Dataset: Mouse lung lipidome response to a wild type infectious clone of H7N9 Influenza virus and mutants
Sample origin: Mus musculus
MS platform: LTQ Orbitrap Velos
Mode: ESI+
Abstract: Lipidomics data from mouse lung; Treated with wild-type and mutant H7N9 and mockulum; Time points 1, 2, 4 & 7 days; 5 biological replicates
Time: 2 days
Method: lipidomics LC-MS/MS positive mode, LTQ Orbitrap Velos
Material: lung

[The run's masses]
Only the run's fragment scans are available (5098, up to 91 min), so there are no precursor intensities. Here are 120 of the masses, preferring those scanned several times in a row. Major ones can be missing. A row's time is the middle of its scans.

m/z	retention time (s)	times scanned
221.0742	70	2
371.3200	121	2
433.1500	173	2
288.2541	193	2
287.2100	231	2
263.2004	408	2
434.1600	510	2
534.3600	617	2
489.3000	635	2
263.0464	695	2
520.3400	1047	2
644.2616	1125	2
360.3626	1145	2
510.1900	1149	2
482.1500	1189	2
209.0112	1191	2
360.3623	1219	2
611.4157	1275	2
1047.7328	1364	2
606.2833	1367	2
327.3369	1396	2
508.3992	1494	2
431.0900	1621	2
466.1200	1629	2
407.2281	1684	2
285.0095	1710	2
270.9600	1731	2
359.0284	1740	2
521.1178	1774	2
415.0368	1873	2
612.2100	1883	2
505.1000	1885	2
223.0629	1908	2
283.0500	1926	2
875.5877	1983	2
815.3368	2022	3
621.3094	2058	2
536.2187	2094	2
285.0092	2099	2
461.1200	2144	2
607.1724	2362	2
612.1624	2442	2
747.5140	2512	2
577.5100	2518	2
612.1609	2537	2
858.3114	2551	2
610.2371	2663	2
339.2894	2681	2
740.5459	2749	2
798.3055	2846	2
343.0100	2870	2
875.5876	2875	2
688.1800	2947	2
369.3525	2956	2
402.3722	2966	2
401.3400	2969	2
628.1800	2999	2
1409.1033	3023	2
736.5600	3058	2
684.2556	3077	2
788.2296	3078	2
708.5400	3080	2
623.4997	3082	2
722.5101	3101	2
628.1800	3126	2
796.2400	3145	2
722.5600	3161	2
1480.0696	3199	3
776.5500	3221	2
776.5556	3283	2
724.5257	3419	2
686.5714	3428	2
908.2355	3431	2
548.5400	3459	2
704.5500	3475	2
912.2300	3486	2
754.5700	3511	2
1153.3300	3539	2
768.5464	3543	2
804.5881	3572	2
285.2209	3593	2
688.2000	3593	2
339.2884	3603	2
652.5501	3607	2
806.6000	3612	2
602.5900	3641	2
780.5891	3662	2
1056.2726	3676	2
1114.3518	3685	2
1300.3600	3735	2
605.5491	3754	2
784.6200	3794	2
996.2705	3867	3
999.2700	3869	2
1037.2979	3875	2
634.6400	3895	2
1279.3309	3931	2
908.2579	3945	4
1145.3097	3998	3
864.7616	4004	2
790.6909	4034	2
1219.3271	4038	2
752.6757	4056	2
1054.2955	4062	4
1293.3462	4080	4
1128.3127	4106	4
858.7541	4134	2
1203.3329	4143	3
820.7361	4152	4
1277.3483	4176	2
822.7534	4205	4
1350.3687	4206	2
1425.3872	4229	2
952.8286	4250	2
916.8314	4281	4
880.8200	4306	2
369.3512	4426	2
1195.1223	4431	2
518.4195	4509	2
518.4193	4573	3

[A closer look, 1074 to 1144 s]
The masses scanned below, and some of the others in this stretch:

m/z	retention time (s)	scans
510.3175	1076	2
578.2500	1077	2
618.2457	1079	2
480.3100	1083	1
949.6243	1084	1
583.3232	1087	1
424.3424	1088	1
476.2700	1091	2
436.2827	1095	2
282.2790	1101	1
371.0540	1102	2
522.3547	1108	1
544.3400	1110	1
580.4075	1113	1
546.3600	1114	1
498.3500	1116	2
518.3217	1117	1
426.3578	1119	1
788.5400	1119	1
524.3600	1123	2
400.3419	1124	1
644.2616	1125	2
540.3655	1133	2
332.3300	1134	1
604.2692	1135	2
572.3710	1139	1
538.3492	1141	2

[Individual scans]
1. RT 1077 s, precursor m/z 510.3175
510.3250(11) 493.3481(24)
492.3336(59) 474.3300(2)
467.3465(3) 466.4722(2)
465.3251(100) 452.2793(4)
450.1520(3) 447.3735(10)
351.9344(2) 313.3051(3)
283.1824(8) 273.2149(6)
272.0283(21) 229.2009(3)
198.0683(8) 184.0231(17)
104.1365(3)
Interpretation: Ion formula C24H49NO8P+; adduct and structure open. This scan alone may not settle the call.

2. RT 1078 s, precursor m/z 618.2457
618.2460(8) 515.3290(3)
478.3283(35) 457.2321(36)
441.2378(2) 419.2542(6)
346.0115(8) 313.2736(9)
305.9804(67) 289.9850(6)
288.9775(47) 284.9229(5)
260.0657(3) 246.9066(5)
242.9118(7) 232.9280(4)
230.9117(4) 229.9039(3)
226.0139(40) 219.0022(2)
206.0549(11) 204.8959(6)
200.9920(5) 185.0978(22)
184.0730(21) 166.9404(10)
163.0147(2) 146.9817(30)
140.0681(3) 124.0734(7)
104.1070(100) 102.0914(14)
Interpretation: Small ions: 104.1070 C5H14NO+, 102.0914 C5H12NO+. Possible markers: 104.1070 (choline).

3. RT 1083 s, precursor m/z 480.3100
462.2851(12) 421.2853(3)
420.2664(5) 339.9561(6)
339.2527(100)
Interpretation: Ion formula probably C23H47NO7P+. This scan alone may not settle the call.
Peak formulas, by exact mass:
  339.2527 C20H35O4+

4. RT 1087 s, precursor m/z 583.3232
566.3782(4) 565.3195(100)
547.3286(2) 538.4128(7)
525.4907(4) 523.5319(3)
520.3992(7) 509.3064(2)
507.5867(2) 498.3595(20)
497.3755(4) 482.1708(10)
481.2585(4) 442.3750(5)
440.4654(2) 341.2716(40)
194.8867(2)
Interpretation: Ion formula probably C32H48NaO8+.

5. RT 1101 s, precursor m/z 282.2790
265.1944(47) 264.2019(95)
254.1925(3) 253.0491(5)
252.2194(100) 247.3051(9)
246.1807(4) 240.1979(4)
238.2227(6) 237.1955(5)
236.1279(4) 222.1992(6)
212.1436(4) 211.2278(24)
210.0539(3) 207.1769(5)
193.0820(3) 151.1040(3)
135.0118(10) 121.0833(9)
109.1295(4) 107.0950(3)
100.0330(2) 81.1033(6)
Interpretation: Ion formula probably C18H36NO+. Much of the strong signal is not assigned to this ion.

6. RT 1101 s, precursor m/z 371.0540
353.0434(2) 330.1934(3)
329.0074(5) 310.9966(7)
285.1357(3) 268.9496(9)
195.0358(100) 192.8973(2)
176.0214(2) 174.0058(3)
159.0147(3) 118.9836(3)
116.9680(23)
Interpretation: Likely metal adduct ion.

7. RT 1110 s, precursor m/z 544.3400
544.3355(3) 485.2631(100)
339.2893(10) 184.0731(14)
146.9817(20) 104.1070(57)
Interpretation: Ion C26H52NNaO7P+, likely [M+Na]+ of C26H52NO7P; structure open.
Peak formulas, by exact mass:
  104.1070 C5H14NO+
  146.9817 C2H5NaO4P+
  339.2893 C21H39O3+
  485.2631 C23H43NaO7P+
  544.3355 C26H52NNaO7P+ (precursor)

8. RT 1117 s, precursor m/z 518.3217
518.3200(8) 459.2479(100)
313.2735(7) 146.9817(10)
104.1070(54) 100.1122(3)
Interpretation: [M+Na]+ of LPC 16:0, C24H50NO7P.
Peak formulas, by exact mass:
  104.1070 C5H14NO+
  146.9817 C2H5NaO4P+
  313.2735 C19H37O3+
  459.2479 C21H41NaO7P+
  518.3200 C24H50NNaO7P+ (precursor)

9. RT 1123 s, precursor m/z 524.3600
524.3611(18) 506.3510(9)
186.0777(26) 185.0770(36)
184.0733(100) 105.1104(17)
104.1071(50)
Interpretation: Ion formula probably C26H53NO7P+. What was isolated is the M+2 isotope of that ion.

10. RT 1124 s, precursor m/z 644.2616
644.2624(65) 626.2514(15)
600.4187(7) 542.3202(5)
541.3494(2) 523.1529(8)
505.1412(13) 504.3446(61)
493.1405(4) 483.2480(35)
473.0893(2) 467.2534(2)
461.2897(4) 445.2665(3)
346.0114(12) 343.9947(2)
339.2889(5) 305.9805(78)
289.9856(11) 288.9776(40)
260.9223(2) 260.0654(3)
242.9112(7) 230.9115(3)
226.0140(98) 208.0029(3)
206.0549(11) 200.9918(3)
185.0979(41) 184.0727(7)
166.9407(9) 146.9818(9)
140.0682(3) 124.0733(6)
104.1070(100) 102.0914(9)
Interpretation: Precursor loses H2O to 626.2514. Small ions: 104.1070 C5H14NO+, 102.0914 C5H12NO+. Possible markers: 104.1070 (choline).

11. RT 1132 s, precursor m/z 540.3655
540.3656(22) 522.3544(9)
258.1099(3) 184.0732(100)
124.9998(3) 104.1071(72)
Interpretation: Ion C26H55NO8P+, likely [M+H]+ of C26H54NO8P; structure open. Likely class: Glycerophospholipids.
Peak formulas, by exact mass:
  104.1071 C5H14NO+
  184.0732 C5H15NO4P+
  522.3544 C26H53NO7P+
  540.3656 C26H55NO8P+ (precursor)

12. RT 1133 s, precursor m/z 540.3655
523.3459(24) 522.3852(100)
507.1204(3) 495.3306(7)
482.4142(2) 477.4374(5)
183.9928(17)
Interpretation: Ion formula C26H55NO8P+; adduct and structure open. This scan alone may not settle the call. Much of the strong signal is not assigned to this ion.

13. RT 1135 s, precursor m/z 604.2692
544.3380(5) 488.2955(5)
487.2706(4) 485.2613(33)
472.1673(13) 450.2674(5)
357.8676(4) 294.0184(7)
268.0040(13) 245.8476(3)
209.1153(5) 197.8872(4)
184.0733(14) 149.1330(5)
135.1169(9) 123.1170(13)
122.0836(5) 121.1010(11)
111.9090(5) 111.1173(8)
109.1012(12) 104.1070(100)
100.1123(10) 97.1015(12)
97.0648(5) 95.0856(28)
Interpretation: Small ions: 135.1169 C10H15+, 123.1170 C9H15+, 121.1010 C9H13+, 111.1173 C8H15+, 109.1012 C8H13+, 104.1070 C5H14NO+, 100.1123 C6H14N+, 97.1015 C7H13+, 97.0648 C6H9O+, 95.0856 C7H11+. Possible markers: 104.1070 (choline).

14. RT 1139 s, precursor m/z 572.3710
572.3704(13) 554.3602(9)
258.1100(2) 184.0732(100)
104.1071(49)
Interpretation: [M+H]+ of LPC 22:4, C30H54NO7P (rule-based lipid annotation). The chain is known only by its carbons and double bonds.
Peak formulas, by exact mass:
  104.1071 C5H14NO+
  184.0732 C5H15NO4P+
  554.3602 C30H53NO6P+
  572.3704 C30H55NO7P+ (precursor)

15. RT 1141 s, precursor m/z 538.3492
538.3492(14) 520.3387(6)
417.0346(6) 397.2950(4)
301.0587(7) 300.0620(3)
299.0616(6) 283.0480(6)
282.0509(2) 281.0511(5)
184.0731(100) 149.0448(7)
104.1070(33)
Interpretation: Probably LPC 18:1;O, C26H52NO8P, as [M+H]+.
Peak formulas, by exact mass:
  104.1070 C5H14NO+
  149.0448 C5H9O5+
  184.0731 C5H15NO4P+
  520.3387 C26H51NO7P+
  538.3492 C26H53NO8P+ (precursor)

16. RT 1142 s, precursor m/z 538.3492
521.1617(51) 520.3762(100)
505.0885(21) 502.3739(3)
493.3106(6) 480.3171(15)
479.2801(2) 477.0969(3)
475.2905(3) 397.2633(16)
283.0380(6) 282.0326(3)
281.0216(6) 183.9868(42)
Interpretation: Ion formula probably C26H53NO8P+. Much of the strong signal is not assigned to this ion.

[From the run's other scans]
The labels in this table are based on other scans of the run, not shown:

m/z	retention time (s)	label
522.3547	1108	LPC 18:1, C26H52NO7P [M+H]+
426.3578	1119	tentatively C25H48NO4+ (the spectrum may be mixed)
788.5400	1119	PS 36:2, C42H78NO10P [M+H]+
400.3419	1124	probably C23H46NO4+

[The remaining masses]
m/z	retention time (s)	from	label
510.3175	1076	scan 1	probably C24H49NO8P+
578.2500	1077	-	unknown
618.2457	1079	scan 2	unknown
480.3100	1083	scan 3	tentatively C23H47NO7P+
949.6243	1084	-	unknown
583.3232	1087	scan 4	tentatively C32H48NaO8+
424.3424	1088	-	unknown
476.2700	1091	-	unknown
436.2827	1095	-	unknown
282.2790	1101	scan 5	tentatively C18H36NO+ (the spectrum may be mixed)
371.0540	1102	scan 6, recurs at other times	probably a metal adduct ion (perhaps background, or a peak's tail)
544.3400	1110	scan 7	probably C26H52NO7P [M+Na]+
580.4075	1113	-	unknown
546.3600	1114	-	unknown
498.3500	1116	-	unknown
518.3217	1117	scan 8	LPC 16:0, C24H50NO7P [M+Na]+
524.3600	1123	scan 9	perhaps an isotope peak of C26H53NO7P+
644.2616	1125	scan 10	unknown
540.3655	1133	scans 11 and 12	probably C26H54NO8P [M+H]+
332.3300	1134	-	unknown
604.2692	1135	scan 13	unknown
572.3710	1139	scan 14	LPC 22:4, C30H54NO7P [M+H]+
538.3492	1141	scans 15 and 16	likely LPC 18:1;O, C26H52NO8P [M+H]+